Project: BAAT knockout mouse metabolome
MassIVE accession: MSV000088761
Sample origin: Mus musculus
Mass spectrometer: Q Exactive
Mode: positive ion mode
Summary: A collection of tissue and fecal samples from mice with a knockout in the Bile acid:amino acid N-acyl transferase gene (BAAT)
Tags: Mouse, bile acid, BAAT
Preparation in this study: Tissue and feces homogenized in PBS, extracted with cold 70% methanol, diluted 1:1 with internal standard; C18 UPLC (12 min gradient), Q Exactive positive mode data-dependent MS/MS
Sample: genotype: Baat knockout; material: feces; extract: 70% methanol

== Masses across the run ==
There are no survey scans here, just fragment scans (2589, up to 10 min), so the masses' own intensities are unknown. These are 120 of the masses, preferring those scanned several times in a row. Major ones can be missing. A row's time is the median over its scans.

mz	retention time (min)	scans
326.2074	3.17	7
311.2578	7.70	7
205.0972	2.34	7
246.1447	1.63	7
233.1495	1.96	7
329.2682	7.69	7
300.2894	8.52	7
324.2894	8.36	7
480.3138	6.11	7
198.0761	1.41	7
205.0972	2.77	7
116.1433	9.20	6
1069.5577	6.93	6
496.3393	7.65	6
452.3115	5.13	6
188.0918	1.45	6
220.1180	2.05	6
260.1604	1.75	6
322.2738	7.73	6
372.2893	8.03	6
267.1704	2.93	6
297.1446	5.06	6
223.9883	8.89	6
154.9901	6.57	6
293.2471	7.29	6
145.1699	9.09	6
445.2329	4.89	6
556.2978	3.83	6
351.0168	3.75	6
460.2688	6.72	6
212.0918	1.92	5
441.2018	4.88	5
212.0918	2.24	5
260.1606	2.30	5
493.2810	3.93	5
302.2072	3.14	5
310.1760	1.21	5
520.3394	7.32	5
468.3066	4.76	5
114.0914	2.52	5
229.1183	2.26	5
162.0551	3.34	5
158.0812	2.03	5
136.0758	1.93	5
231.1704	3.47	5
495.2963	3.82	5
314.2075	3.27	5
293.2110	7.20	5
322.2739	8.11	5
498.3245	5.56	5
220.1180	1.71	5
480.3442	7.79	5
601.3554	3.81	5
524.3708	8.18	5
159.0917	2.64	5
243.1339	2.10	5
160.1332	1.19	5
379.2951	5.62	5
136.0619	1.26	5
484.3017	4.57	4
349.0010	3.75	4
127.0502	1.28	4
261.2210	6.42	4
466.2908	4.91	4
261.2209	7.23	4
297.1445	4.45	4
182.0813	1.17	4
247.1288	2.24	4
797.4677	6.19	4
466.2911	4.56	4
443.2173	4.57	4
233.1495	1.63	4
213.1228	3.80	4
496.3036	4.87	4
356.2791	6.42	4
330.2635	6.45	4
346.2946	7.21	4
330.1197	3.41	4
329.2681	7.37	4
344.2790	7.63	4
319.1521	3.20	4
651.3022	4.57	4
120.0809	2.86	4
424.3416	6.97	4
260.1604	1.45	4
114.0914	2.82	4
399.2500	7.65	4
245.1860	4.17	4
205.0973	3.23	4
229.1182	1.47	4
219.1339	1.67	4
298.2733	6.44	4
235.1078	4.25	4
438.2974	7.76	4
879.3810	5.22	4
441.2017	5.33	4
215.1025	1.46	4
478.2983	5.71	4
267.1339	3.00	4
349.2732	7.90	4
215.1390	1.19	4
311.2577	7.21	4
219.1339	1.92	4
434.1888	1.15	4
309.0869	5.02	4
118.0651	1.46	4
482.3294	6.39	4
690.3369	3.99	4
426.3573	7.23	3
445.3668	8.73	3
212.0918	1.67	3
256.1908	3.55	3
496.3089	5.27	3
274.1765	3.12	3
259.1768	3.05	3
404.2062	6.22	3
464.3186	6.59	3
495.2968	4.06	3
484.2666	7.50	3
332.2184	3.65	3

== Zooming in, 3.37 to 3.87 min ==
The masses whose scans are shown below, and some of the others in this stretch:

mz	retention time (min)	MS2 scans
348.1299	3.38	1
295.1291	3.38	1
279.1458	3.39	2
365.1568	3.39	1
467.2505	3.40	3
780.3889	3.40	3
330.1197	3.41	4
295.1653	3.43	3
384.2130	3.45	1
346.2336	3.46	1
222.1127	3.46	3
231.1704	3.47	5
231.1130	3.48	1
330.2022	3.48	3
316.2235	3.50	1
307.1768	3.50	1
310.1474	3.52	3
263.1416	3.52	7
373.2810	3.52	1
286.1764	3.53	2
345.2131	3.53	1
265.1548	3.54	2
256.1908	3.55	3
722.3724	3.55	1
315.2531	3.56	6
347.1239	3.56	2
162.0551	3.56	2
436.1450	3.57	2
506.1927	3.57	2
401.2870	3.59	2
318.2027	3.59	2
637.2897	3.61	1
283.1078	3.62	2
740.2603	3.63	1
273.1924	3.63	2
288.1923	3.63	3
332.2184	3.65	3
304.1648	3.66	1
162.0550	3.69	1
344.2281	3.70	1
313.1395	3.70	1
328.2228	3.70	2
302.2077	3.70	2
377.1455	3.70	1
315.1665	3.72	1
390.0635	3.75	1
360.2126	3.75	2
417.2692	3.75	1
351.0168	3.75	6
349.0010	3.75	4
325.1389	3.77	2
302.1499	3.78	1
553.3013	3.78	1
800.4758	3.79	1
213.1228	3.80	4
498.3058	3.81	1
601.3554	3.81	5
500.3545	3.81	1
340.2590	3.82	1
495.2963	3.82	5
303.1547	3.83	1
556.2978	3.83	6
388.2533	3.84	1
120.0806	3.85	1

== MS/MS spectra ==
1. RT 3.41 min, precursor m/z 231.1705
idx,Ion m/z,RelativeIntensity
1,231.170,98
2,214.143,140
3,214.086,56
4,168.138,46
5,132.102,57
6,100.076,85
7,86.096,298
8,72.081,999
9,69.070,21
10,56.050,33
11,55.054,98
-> C11H23N2O3+; most likely C11H22N2O3 as [M+H]+. No structure assigned. Estimated probability 1.00. Class: Carboxylic acids and derivatives.
Structure candidates for C11H22N2O3 [M+H]+, most likely first:
- Valylleucine, CC(C)CC(NC(=O)C(N)C(C)C)C(=O)O (0.15)
- ValylIsoleucine, CCC(C)C(NC(=O)C(N)C(C)C)C(=O)O (0.09)
- not listed (0.76)
Peaks:
- 231.170 C11H23N2O3+ (precursor)
- 214.143 C11H20NO3+ (NH3 lost)
- 168.138 C10H18NO+ (CH5NO2 lost)
- 132.102 C6H14NO2+ (C5H9NO lost)
- 100.076 C5H10NO+
- 86.096 C5H12N+
- 72.081 C4H10N+
- 55.054 C4H7+

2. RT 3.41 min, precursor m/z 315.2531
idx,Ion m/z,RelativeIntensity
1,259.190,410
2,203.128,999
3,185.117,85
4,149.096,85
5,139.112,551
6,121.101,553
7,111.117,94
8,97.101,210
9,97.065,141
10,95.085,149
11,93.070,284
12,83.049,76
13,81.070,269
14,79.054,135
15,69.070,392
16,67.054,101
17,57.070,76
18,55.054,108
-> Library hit: Dibutyl sebacate; C18H34O4; [M+H]+; CCCCOC(=O)CCCCCCCCC(=O)OCCCC.
Peaks:
- 259.190 C14H27O4+ (C4H8 lost)
- 203.128 C10H19O4+
- 185.117 C10H17O3+
- 149.096 C10H13O+
- 139.112 C9H15O+
- 121.101 C9H13+
- 111.117 C8H15+
- 97.101 C7H13+
- 97.065 C6H9O+
- 95.085 C7H11+
- 93.070 C7H9+
- 83.049 C5H7O+
- 81.070 C6H9+
- 79.054 C6H7+
- 69.070 C5H9+
- 67.054 C5H7+
- 57.070 C4H9+
- 55.054 C4H7+

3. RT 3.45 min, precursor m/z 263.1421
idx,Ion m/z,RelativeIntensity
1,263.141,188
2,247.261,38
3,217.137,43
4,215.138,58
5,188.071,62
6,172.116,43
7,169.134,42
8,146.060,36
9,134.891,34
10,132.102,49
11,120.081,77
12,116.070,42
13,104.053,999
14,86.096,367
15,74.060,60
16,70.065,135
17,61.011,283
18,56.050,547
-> C11H23N2O3S+; most likely C11H22N2O3S as [M+H]+. No structure assigned. Estimated probability 0.98. Class: Carboxylic acids and derivatives.
Peaks:
- 263.141 C11H23N2O3S+ (precursor)
- 217.137 C10H21N2OS+ (CH2O2 lost)
- 215.138 C10H19N2O3+ (CH4S lost)
- 172.116 C9H18NS+ (C2H5NO3 lost)
- 169.134 C9H17N2O+ (C2H6O2S lost)
- 132.102 C6H14NO2+
- 120.081 C8H10N+
- 116.070 C5H10NO2+
- 104.053 C4H10NS+
- 86.096 C5H12N+
- 74.060 C3H8NO+
- 70.065 C4H8N+
- 61.011 C2H5S+
- 56.050 C3H6N+

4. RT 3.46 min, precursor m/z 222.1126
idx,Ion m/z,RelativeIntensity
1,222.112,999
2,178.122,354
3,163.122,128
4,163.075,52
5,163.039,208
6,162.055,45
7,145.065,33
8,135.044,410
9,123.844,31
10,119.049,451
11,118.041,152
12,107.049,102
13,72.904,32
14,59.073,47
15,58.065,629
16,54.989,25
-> Composition C12H16NO3+; not identified further. Estimated probability 1.00.
Peaks:
- 222.112 C12H16NO3+ (precursor)
- 178.122 C11H16NO+ (CO2 lost)
- 163.075 C10H11O2+ (C2H5NO lost)
- 163.039 C9H7O3+ (C3H9N lost)
- 162.055 C9H8NO2+ (C3H8O lost)
- 145.065 C10H9O+ (C2H7NO2 lost)
- 135.044 C8H7O2+ (C4H9NO lost)
- 119.049 C8H7O+
- 118.041 C8H6O+•
- 107.049 C7H7O+
- 58.065 C3H8N+

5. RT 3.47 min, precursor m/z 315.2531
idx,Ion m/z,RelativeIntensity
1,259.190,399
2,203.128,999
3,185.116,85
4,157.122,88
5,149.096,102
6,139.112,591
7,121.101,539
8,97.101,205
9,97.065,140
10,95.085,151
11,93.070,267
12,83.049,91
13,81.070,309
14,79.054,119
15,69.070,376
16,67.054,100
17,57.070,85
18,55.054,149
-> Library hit: Dibutyl sebacate; C18H34O4; [M+H]+; CCCCOC(=O)CCCCCCCCC(=O)OCCCC. Compound class: Fatty Acyls.
Peaks:
- 259.190 C14H27O4+ (C4H8 lost)
- 203.128 C10H19O4+
- 185.116 C10H17O3+
- 157.122 C9H17O2+
- 149.096 C10H13O+
- 139.112 C9H15O+
- 121.101 C9H13+
- 97.101 C7H13+
- 97.065 C6H9O+
- 95.085 C7H11+
- 93.070 C7H9+
- 83.049 C5H7O+
- 81.070 C6H9+
- 79.054 C6H7+
- 69.070 C5H9+
- 67.054 C5H7+
- 57.070 C4H9+
- 55.054 C4H7+

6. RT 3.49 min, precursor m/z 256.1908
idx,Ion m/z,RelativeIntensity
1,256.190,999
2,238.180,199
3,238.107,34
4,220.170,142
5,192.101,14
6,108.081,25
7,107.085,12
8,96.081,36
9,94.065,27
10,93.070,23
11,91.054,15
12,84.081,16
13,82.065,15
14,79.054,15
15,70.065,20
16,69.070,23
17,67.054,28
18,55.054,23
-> Composition C14H26NO3+; not identified further. Estimated probability 1.00.
Peaks:
- 256.190 C14H26NO3+ (precursor)
- 238.180 C14H24NO2+ (H2O lost)
- 220.170 C14H22NO+ (2 H2O lost)
- 108.081 C7H10N+
- 107.085 C8H11+
- 96.081 C6H10N+
- 94.065 C6H8N+
- 93.070 C7H9+
- 91.054 C7H7+
- 84.081 C5H10N+
- 82.065 C5H8N+
- 79.054 C6H7+
- 70.065 C4H8N+
- 69.070 C5H9+
- 67.054 C5H7+
- 55.054 C4H7+

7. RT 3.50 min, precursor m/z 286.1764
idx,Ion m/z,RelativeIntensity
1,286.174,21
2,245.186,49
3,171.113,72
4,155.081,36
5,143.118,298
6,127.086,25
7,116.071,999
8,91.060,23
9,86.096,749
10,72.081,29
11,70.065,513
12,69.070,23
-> C13H24N3O4+; most likely C13H23N3O4 as [M+H]+. No structure assigned. Estimated probability 0.96.
Structure candidates for C13H23N3O4 [M+H]+, most likely first:
- Ala-Val-Pro, CC(N)C(=O)NC(C(=O)N1CCCC1C(=O)O)C(C)C (0.51)
- Val-Ala-Pro, CC(NC(=O)C(N)C(C)C)C(=O)N1CCCC1C(=O)O (0.04)
- CC(C)CC(N)C(=O)NCC(=O)N1CCCC1C(=O)O (0.04)
- not listed (0.41)
Peaks:
- 286.174 C13H24N3O4+ (precursor)
- 171.113 C8H15N2O2+
- 143.118 C7H15N2O+
- 116.071 C5H10NO2+
- 86.096 C5H12N+
- 70.065 C4H8N+

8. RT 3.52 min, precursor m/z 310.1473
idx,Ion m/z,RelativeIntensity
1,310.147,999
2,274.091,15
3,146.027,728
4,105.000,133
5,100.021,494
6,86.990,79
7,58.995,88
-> Best formula C16H23NO3S as [M+H]+; not identified further.
Peaks:
- 310.147 C16H24NO3S+ (precursor)
- 146.027 C5H8NO2S+
- 105.000 C3H5O2S+
- 100.021 C4H6NS+
- 86.990 C3H3OS+
- 58.995 C2H3S+

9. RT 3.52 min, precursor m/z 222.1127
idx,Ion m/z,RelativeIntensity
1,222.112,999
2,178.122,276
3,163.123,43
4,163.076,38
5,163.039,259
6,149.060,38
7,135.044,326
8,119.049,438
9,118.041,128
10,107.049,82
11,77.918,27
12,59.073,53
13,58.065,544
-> Composition C12H16NO3+; not identified further. Estimated probability 1.00.
Peaks:
- 222.112 C12H16NO3+ (precursor)
- 178.122 C11H16NO+ (CO2 lost)
- 163.076 C10H11O2+ (C2H5NO lost)
- 163.039 C9H7O3+ (C3H9N lost)
- 149.060 C9H9O2+ (C3H7NO lost)
- 135.044 C8H7O2+ (C4H9NO lost)
- 119.049 C8H7O+
- 118.041 C8H6O+•
- 107.049 C7H7O+
- 58.065 C3H8N+

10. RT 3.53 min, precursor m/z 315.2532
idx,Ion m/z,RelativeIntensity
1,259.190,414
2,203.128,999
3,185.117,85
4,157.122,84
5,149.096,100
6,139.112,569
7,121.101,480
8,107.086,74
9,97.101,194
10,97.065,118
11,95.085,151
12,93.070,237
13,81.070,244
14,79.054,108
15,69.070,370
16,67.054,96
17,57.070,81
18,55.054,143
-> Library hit: Dibutyl sebacate; C18H34O4; [M+H]+; CCCCOC(=O)CCCCCCCCC(=O)OCCCC. Regioisomers cannot be ruled out by MS2.
Peaks:
- 259.190 C14H27O4+ (C4H8 lost)
- 203.128 C10H19O4+
- 185.117 C10H17O3+
- 157.122 C9H17O2+
- 149.096 C10H13O+
- 139.112 C9H15O+
- 121.101 C9H13+
- 107.086 C8H11+
- 97.101 C7H13+
- 97.065 C6H9O+
- 95.085 C7H11+
- 93.070 C7H9+
- 81.070 C6H9+
- 79.054 C6H7+
- 69.070 C5H9+
- 67.054 C5H7+
- 57.070 C4H9+
- 55.054 C4H7+

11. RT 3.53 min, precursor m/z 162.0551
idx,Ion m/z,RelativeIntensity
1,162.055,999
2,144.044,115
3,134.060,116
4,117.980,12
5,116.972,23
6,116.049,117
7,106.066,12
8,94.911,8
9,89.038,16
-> C9H8NO2+; most likely C9H7NO2 as [M+H]+. No structure assigned. Estimated probability 0.96. Class: Quinolines and derivatives.
Structure candidates for C9H7NO2 [M+H]+, most likely first:
- Quinoline-4,8-diol, Oc1ccnc2c(O)cccc12 (0.06)
- quinoline-2,6-diol, Oc1ccc2nc(O)ccc2c1 (0.05)
- 1,5-isoquinolinediol, O=c1[nH]ccc2c(O)cccc12 (0.04)
- 4,6-Dihydroxyquinoline, O=c1cc[nH]c2ccc(O)cc12 (0.04)
- not listed (0.81)
Peaks:
- 162.055 C9H8NO2+ (precursor)
- 144.044 C9H6NO+ (H2O lost)
- 134.060 C8H8NO+ (CO lost)
- 116.049 C8H6N+ (CH2O2 lost)
- 106.066 C7H8N+ (C2O2 lost)
- 89.038 C7H5+ (C2H3NO2 lost)

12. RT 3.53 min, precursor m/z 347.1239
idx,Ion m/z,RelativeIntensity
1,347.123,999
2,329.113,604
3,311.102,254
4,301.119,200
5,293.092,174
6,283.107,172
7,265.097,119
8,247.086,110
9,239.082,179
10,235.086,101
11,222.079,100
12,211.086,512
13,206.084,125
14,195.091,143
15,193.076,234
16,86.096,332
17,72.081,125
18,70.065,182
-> C17H19N2O6+; most likely C17H18N2O6 as [M+H]+. No structure assigned. Estimated probability 0.89.
Structure candidates for C17H18N2O6 [M+H]+, most likely first:
- O=C(O)c1cc2c([nH]c3ccccc32)c(C(O)CC(O)C(O)CO)n1 (in silico) (0.18)
- not listed (0.82)
Peaks:
- 347.123 C17H19N2O6+ (precursor)
- 329.113 C17H17N2O5+ (H2O lost)
- 311.102 C17H15N2O4+ (2 H2O lost)
- 301.119 C16H17N2O4+ (CH2O2 lost)
- 293.092 C17H13N2O3+ (3 H2O lost)
- 283.107 C16H15N2O3+ (CH2O2 + H2O lost)
- 265.097 C16H13N2O2+
- 247.086 C16H11N2O+
- 235.086 C15H11N2O+
- 222.079 C14H10N2O+•
- 211.086 C13H11N2O+
- 206.084 C14H10N2+•
- 195.091 C13H11N2+
- 193.076 C13H9N2+
- 86.096 C5H12N+
- 72.081 C4H10N+
- 70.065 C4H8N+

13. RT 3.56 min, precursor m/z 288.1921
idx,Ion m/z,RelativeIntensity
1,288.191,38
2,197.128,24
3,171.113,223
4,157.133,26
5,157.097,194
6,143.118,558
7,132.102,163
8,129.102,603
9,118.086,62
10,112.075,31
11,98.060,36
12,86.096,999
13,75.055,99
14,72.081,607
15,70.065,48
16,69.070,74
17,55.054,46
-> C13H26N3O4+; most likely C13H25N3O4 as [M+H]+. No structure assigned. Estimated probability 0.94. Class: Carboxylic acids and derivatives.
Structure candidates for C13H25N3O4 [M+H]+, most likely first:
- Gly-Val-Leu, CC(C)CC(NC(=O)C(NC(=O)CN)C(C)C)C(=O)O (0.32)
- Gly-Val-Ile, CCC(C)C(NC(=O)C(NC(=O)CN)C(C)C)C(=O)O (0.07)
- not listed (0.61)
Peaks:
- 288.191 C13H26N3O4+ (precursor)
- 171.113 C8H15N2O2+
- 157.097 C7H13N2O2+
- 143.118 C7H15N2O+
- 132.102 C6H14NO2+
- 129.102 C6H13N2O+
- 118.086 C5H12NO2+
- 86.096 C5H12N+
- 75.055 C2H7N2O+
- 72.081 C4H10N+
- 70.065 C4H8N+
- 69.070 C5H9+
- 55.054 C4H7+

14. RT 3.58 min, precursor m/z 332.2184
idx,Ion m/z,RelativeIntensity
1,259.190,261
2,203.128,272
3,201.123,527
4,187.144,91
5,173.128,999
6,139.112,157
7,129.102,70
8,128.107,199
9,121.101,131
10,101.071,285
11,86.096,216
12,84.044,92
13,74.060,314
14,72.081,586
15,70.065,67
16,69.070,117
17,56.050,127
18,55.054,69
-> C15H30N3O5+; most likely C15H29N3O5 as [M+H]+. No structure assigned. Estimated probability 0.99.
Structure candidates for C15H29N3O5 [M+H]+, most likely first:
- Thr-Val-Ile, CCC(C)C(NC(=O)C(NC(=O)C(N)C(C)O)C(C)C)C(=O)O (0.21)
- Thr-Val-Leu, CC(C)CC(NC(=O)C(NC(=O)C(N)C(C)O)C(C)C)C(=O)O (0.17)
- not listed (0.62)
Peaks:
- 259.190 C14H27O4+ (CH3N3O lost)
- 203.128 C10H19O4+
- 201.123 C9H17N2O3+
- 187.144 C9H19N2O2+
- 173.128 C8H17N2O2+
- 139.112 C9H15O+
- 129.102 C6H13N2O+
- 128.107 C7H14NO+
- 121.101 C9H13+
- 101.071 C4H9N2O+
- 86.096 C5H12N+
- 84.044 C4H6NO+
- 74.060 C3H8NO+
- 72.081 C4H10N+
- 70.065 C4H8N+
- 69.070 C5H9+
- 56.050 C3H6N+
- 55.054 C4H7+

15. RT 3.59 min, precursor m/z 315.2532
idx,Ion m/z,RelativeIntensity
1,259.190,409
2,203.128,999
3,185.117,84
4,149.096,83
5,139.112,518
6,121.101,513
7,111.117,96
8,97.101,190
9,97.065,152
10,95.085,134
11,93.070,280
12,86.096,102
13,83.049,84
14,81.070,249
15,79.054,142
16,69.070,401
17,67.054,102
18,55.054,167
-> Neutral formula C18H34O4 ([M+H]+); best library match Dibutyl sebacate, SMILES CCCCOC(=O)CCCCCCCCC(=O)OCCCC.
Peaks:
- 259.190 C14H27O4+ (C4H8 lost)
- 203.128 C10H19O4+
- 185.117 C10H17O3+
- 149.096 C10H13O+
- 139.112 C9H15O+
- 121.101 C9H13+
- 111.117 C8H15+
- 97.101 C7H13+
- 97.065 C6H9O+
- 95.085 C7H11+
- 93.070 C7H9+
- 83.049 C5H7O+
- 81.070 C6H9+
- 79.054 C6H7+
- 69.070 C5H9+
- 67.054 C5H7+
- 55.054 C4H7+

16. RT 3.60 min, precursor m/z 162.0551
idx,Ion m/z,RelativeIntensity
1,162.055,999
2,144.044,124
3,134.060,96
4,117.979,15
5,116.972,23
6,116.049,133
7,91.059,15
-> C9H8NO2+; most likely C9H7NO2 as [M+H]+. No structure assigned. Estimated probability 0.96.
Structure candidates for C9H7NO2 [M+H]+, most likely first:
- Quinoline-4,8-diol, Oc1ccnc2c(O)cccc12 (0.06)
- quinoline-2,6-diol, Oc1ccc2nc(O)ccc2c1 (0.05)
- 1,5-isoquinolinediol, O=c1[nH]ccc2c(O)cccc12 (0.04)
- 4,6-Dihydroxyquinoline, O=c1cc[nH]c2ccc(O)cc12 (0.04)
- not listed (0.81)
Peaks:
- 162.055 C9H8NO2+ (precursor)
- 144.044 C9H6NO+ (H2O lost)
- 134.060 C8H8NO+ (CO lost)
- 116.049 C8H6N+ (CH2O2 lost)

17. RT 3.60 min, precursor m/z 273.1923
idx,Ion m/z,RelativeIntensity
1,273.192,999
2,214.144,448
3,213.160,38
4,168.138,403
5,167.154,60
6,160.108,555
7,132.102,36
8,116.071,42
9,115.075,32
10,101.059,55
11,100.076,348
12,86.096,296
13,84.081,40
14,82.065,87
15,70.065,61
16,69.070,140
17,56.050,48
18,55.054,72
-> C12H25N4O3+; most likely C12H24N4O3 as [M+H]+. No structure assigned. Estimated probability 0.99. Class: Carboxylic acids and derivatives.
Structure candidates for C12H24N4O3 [M+H]+, most likely first:
- CCC(C)C(NC(=O)CCCCNC(=N)N)C(=O)O (in silico) (0.18)
- CC(C)CC(NC(=O)CCCCNC(=N)N)C(=O)O (in silico) (0.04)
- not listed (0.78)
Peaks:
- 273.192 C12H25N4O3+ (precursor)
- 214.144 C11H20NO3+ (CH5N3 lost)
- 213.160 C11H21N2O2+ (CH4N2O lost)
- 168.138 C10H18NO+
- 167.154 C10H19N2+
- 160.108 C6H14N3O2+
- 132.102 C6H14NO2+
- 116.071 C5H10NO2+
- 115.075 C6H11O2+
- 101.059 C5H9O2+
- 100.076 C5H10NO+
- 86.096 C5H12N+
- 84.081 C5H10N+
- 82.065 C5H8N+
- 70.065 C4H8N+
- 69.070 C5H9+
- 56.050 C3H6N+
- 55.054 C4H7+

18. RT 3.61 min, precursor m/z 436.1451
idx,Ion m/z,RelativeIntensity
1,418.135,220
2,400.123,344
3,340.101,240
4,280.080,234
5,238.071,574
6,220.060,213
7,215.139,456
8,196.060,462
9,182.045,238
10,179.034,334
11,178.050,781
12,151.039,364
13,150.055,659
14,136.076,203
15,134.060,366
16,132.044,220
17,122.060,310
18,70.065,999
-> Composition C17H26NO12+; not identified further. Estimated probability 1.00.
Peaks:
- 418.135 C17H24NO11+ (H2O lost)
- 400.123 C17H22NO10+ (2 H2O lost)
- 238.071 C11H12NO5+
- 220.060 C11H10NO4+
- 196.060 C9H10NO4+
- 182.045 C8H8NO4+
- 179.034 C9H7O4+
- 178.050 C9H8NO3+
- 151.039 C8H7O3+
- 150.055 C8H8NO2+
- 136.076 C8H10NO+
- 134.060 C8H8NO+
- 132.044 C8H6NO+
- 122.060 C7H8NO+
- 70.065 C4H8N+

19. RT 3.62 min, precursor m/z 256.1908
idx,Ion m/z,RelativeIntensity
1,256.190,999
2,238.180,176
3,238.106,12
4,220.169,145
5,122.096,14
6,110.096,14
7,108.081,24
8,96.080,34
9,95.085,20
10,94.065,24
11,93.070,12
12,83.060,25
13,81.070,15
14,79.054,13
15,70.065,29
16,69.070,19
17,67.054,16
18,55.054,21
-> Composition C14H26NO3+; not identified further. Estimated probability 1.00.
Peaks:
- 256.190 C14H26NO3+ (precursor)
- 238.180 C14H24NO2+ (H2O lost)
- 220.169 C14H22NO+ (2 H2O lost)
- 122.096 C8H12N+
- 110.096 C7H12N+
- 108.081 C7H10N+
- 96.080 C6H10N+
- 95.085 C7H11+
- 94.065 C6H8N+
- 93.070 C7H9+
- 81.070 C6H9+
- 79.054 C6H7+
- 70.065 C4H8N+
- 69.070 C5H9+
- 67.054 C5H7+
- 55.054 C4H7+

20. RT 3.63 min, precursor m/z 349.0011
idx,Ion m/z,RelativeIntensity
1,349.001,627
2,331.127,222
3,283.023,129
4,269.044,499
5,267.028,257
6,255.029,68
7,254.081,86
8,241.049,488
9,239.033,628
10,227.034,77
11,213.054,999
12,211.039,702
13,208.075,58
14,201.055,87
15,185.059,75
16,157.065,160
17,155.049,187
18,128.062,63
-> C15H9O8S+; most likely C15H8O8S as [M+H]+. No structure assigned. Estimated probability 0.77.
Peaks:
- 349.001 C15H9O8S+ (precursor)
- 269.044 C15H9O5+ (SO3 lost)
- 241.049 C14H9O4+
- 227.034 C13H7O4+
- 213.054 C13H9O3+
- 211.039 C13H7O3+
- 201.055 C12H9O3+
- 185.059 C12H9O2+
- 155.049 C11H7O+

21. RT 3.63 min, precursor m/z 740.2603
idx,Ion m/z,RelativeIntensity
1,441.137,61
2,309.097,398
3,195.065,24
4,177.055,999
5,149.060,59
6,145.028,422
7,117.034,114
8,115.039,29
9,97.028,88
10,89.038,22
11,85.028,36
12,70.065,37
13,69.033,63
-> C30H46NO20+; most likely C30H42O20 as [M+NH4]+. No structure assigned. Estimated probability 0.99. Class: Cinnamic acids and derivatives.
Structure candidates for C30H42O20 [M+NH4]+, most likely first:
- COc1cc(C=CC(=O)OCC2OC(OC3C(O)COC(OC4COC(OC5COC(O)C(O)C5O)C(O)C4O)C3O)C(O)C2O)ccc1O (0.09)
- COc1cc(C=CC(=O)OCC2OC(OC3C(O)COC(OC4COC(O)C(O)C4O)C3O)C(OC3OCC(O)C(O)C3O)C2O)ccc1O (0.07)
- COc1cc(C=CC(=O)OCC2OC(OC3C(OC4OCC(O)C(O)C4O)COC(OC(CO)C(O)C(O)C=O)C3O)C(O)C2O)ccc1O (0.04)
- not listed (0.80)
Peaks:
- 309.097 C15H17O7+
- 177.055 C10H9O3+
- 149.060 C9H9O2+
- 145.028 C9H5O2+
- 117.034 C8H5O+
- 97.028 C5H5O2+
- 69.033 C4H5O+

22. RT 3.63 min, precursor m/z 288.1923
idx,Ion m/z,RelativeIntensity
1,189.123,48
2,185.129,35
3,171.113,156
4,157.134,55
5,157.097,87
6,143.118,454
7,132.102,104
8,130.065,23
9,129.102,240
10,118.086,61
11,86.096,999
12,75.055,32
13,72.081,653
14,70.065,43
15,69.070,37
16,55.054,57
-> C13H26N3O4+; most likely C13H25N3O4 as [M+H]+. No structure assigned. Estimated probability 0.97. Class: Polypeptides.
Structure candidates for C13H25N3O4 [M+H]+, most likely first:
- Val-Gly-Ile, CCC(C)C(NC(=O)CNC(=O)C(N)C(C)C)C(=O)O (0.36)
- Val-Gly-Leu, CC(C)CC(NC(=O)CNC(=O)C(N)C(C)C)C(=O)O (0.09)
- not listed (0.55)
Peaks:
- 189.123 C8H17N2O3+ (C5H9NO lost)
- 171.113 C8H15N2O2+
- 157.134 C8H17N2O+
- 157.097 C7H13N2O2+
- 143.118 C7H15N2O+
- 132.102 C6H14NO2+
- 129.102 C6H13N2O+
- 118.086 C5H12NO2+
- 86.096 C5H12N+
- 72.081 C4H10N+
- 70.065 C4H8N+
- 55.054 C4H7+

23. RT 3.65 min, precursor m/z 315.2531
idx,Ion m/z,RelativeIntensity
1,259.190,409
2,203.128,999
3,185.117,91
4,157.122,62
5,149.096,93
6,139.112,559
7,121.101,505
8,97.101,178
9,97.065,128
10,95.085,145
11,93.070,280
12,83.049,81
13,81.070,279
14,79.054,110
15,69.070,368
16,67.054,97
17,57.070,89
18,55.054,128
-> Putatively Dibutyl sebacate (C18H34O4, [M+H]+): CCCCOC(=O)CCCCCCCCC(=O)OCCCC. Compound class: Fatty Acyls.
Peaks:
- 259.190 C14H27O4+ (C4H8 lost)
- 203.128 C10H19O4+
- 185.117 C10H17O3+
- 157.122 C9H17O2+
- 149.096 C10H13O+
- 139.112 C9H15O+
- 121.101 C9H13+
- 97.101 C7H13+
- 97.065 C6H9O+
- 95.085 C7H11+
- 93.070 C7H9+
- 83.049 C5H7O+
- 81.070 C6H9+
- 79.054 C6H7+
- 69.070 C5H9+
- 67.054 C5H7+
- 57.070 C4H9+
- 55.054 C4H7+

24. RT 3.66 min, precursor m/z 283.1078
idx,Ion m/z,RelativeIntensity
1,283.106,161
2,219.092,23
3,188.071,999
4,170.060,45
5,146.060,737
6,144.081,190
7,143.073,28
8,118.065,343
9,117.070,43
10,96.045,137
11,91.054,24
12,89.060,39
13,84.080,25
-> Composition C16H15N2O3+; not identified further. Estimated probability 0.94.
Peaks:
- 283.106 C16H15N2O3+ (precursor)
- 188.071 C11H10NO2+ (C5H5NO lost)
- 170.060 C11H8NO+
- 146.060 C9H8NO+
- 144.081 C10H10N+
- 118.065 C8H8N+
- 117.070 C9H9+
- 96.045 C5H6NO+

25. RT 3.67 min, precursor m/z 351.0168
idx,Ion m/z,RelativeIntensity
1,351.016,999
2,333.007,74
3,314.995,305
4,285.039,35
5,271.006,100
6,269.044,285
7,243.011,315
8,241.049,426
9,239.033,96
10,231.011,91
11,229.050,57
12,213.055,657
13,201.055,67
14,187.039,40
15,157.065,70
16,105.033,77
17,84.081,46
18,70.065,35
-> Composition C15H11O8S+; not identified further. Estimated probability 1.00.
Peaks:
- 351.016 C15H11O8S+ (precursor)
- 333.007 C15H9O7S+ (H2O lost)
- 285.039 C15H9O6+ (H2O2S lost)
- 269.044 C15H9O5+ (H2O3S lost)
- 243.011 C13H7O3S+
- 241.049 C14H9O4+
- 231.011 C12H7O3S+
- 229.050 C13H9O4+
- 213.055 C13H9O3+
- 201.055 C12H9O3+
- 187.039 C11H7O3+
- 157.065 C11H9O+
- 105.033 C7H5O+

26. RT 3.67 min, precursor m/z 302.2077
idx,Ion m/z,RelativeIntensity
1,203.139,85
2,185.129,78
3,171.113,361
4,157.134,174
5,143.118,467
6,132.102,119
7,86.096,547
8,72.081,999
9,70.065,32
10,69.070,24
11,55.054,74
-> C14H28N3O4+; most likely C14H27N3O4 as [M+H]+. No structure assigned. Estimated probability 0.98.
Structure candidates for C14H27N3O4 [M+H]+, most likely first:
- Ala-Val-Ile, CCC(C)C(NC(=O)C(NC(=O)C(C)N)C(C)C)C(=O)O (0.18)
- Ala-Val-Leu, CC(C)CC(NC(=O)C(NC(=O)C(C)N)C(C)C)C(=O)O (0.12)
- not listed (0.70)
Peaks:
- 203.139 C9H19N2O3+ (C5H9NO lost)
- 185.129 C9H17N2O2+
- 171.113 C8H15N2O2+
- 157.134 C8H17N2O+
- 143.118 C7H15N2O+
- 132.102 C6H14NO2+
- 86.096 C5H12N+
- 72.081 C4H10N+
- 55.054 C4H7+

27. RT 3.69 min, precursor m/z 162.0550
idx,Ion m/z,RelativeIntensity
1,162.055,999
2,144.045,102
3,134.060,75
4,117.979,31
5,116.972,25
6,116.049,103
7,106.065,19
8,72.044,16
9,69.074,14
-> C9H8NO2+; most likely C9H7NO2 as [M+H]+. No structure assigned. Estimated probability 0.95.
Structure candidates for C9H7NO2 [M+H]+, most likely first:
- Quinoline-4,8-diol, Oc1ccnc2c(O)cccc12 (0.06)
- quinoline-2,6-diol, Oc1ccc2nc(O)ccc2c1 (0.05)
- 1,5-isoquinolinediol, O=c1[nH]ccc2c(O)cccc12 (0.04)
- 4,6-Dihydroxyquinoline, O=c1cc[nH]c2ccc(O)cc12 (0.04)
- not listed (0.81)
Peaks:
- 162.055 C9H8NO2+ (precursor)
- 144.045 C9H6NO+ (H2O lost)
- 134.060 C8H8NO+ (CO lost)
- 116.049 C8H6N+ (CH2O2 lost)
- 106.065 C7H8N+ (C2O2 lost)

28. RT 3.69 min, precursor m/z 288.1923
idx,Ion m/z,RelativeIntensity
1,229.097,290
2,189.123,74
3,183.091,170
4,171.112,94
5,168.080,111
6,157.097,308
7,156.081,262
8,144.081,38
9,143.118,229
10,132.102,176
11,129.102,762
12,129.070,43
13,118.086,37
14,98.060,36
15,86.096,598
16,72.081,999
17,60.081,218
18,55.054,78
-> C13H26N3O4+; most likely C13H25N3O4 as [M+H]+. No structure assigned. Estimated probability 0.96.
Structure candidates for C13H25N3O4 [M+H]+, most likely first:
- Val-Gly-Ile, CCC(C)C(NC(=O)CNC(=O)C(N)C(C)C)C(=O)O (0.14)
- Val-Gly-Leu, CC(C)CC(NC(=O)CNC(=O)C(N)C(C)C)C(=O)O (0.11)
- Gly-Val-Leu, CC(C)CC(NC(=O)C(NC(=O)CN)C(C)C)C(=O)O (0.03)
- not listed (0.72)
Peaks:
- 189.123 C8H17N2O3+ (C5H9NO lost)
- 171.112 C8H15N2O2+
- 157.097 C7H13N2O2+
- 156.081 C11H10N+
- 143.118 C7H15N2O+
- 132.102 C6H14NO2+
- 129.102 C6H13N2O+
- 129.070 C10H9+
- 86.096 C5H12N+
- 72.081 C4H10N+
- 60.081 C3H10N+
- 55.054 C4H7+

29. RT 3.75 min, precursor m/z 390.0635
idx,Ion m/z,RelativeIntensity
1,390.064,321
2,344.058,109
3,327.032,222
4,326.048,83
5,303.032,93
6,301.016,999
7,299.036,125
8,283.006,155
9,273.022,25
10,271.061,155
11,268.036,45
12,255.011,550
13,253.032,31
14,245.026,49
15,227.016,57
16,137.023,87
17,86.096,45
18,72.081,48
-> C18H16NO7S+; most likely C18H15NO7S as [M+H]+. No structure assigned. Estimated probability 0.99.
Peaks:
- 390.064 C18H16NO7S+ (precursor)
- 344.058 C17H14NO5S+ (CH2O2 lost)
- 327.032 C17H11O5S+ (CH5NO2 lost)
- 326.048 C17H12NO4S+ (CH2O2 + H2O lost)
- 303.032 C15H11O5S+ (C3H5NO2 lost)
- 301.016 C15H9O5S+ (C3H7NO2 lost)
- 299.036 C16H11O4S+ (C2H5NO3 lost)
- 271.061 C15H11O5+
- 245.026 C13H9O3S+
- 227.016 C13H7O2S+
- 137.023 C7H5O3+

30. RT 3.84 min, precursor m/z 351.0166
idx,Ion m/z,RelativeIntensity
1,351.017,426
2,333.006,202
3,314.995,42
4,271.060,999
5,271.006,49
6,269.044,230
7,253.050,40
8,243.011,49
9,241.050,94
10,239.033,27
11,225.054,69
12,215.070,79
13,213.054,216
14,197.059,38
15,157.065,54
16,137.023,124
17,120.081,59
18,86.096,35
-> Composition C15H11O8S+; not identified further. Estimated probability 0.99.
Peaks:
- 351.017 C15H11O8S+ (precursor)
- 333.006 C15H9O7S+ (H2O lost)
- 271.060 C15H11O5+ (SO3 lost)
- 269.044 C15H9O5+ (H2O3S lost)
- 243.011 C13H7O3S+
- 241.050 C14H9O4+
- 225.054 C14H9O3+
- 215.070 C13H11O3+
- 213.054 C13H9O3+
- 157.065 C11H9O+
- 137.023 C7H5O3+

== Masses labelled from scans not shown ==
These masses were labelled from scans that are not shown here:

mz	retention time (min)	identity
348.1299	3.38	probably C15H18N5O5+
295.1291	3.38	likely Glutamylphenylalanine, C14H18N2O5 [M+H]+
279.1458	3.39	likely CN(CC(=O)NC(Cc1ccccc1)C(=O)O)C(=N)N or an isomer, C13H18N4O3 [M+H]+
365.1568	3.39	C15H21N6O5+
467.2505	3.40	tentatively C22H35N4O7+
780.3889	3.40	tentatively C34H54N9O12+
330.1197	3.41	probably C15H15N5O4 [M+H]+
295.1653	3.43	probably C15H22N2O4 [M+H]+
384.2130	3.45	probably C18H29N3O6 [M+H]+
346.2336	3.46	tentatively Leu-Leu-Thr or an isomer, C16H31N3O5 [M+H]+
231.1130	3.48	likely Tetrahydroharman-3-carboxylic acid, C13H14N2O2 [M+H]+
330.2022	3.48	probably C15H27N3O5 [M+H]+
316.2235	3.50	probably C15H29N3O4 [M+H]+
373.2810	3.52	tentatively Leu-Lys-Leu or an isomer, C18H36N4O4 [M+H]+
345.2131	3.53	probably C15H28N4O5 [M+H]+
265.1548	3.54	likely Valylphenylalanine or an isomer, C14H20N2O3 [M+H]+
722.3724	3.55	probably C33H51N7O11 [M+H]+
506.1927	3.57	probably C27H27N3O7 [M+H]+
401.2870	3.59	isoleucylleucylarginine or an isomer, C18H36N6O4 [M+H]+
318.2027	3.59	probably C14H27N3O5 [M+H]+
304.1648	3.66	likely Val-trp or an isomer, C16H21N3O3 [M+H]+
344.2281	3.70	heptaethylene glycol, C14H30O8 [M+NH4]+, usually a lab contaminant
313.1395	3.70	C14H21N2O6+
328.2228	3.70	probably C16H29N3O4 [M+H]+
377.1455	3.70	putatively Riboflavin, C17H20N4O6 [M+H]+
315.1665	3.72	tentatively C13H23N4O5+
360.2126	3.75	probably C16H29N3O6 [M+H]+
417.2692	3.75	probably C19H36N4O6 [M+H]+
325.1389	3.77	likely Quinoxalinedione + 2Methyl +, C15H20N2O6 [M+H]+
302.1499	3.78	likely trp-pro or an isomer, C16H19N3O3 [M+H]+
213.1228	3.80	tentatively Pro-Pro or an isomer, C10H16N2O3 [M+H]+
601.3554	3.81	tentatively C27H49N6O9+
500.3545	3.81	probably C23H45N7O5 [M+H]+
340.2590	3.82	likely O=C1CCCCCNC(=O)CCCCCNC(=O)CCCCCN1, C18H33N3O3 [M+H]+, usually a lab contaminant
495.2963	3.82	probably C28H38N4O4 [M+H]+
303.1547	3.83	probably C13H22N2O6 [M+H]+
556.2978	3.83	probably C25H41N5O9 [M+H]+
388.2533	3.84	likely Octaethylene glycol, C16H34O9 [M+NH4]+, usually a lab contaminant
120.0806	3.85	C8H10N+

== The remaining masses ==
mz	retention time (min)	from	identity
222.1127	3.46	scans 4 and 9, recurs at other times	C12H16NO3+ (perhaps background, or a peak's tail)
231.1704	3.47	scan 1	probably C11H22N2O3 [M+H]+
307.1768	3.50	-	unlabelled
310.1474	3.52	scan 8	probably C16H23NO3S [M+H]+
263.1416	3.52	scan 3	probably C11H22N2O3S [M+H]+
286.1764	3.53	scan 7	probably C13H23N3O4 [M+H]+
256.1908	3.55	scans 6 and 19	C14H26NO3+
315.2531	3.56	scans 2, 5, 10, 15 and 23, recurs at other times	putatively Dibutyl sebacate, C18H34O4 [M+H]+, usually a lab contaminant (perhaps background, or a peak's tail)
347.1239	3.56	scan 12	probably C17H18N2O6 [M+H]+
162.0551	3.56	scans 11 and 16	probably C9H7NO2 [M+H]+
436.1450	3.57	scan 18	C17H26NO12+
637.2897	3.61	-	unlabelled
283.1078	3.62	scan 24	C16H15N2O3+
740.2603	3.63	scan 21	probably C30H42O20 [M+NH4]+
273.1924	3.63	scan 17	probably C12H24N4O3 [M+H]+
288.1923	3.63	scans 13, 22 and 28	probably C13H25N3O4 [M+H]+
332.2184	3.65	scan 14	probably C15H29N3O5 [M+H]+
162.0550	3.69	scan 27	probably C9H7NO2 [M+H]+
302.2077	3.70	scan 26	probably C14H27N3O4 [M+H]+
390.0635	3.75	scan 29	probably C18H15NO7S [M+H]+
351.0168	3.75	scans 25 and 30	C15H11O8S+
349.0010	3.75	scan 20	probably C15H8O8S [M+H]+
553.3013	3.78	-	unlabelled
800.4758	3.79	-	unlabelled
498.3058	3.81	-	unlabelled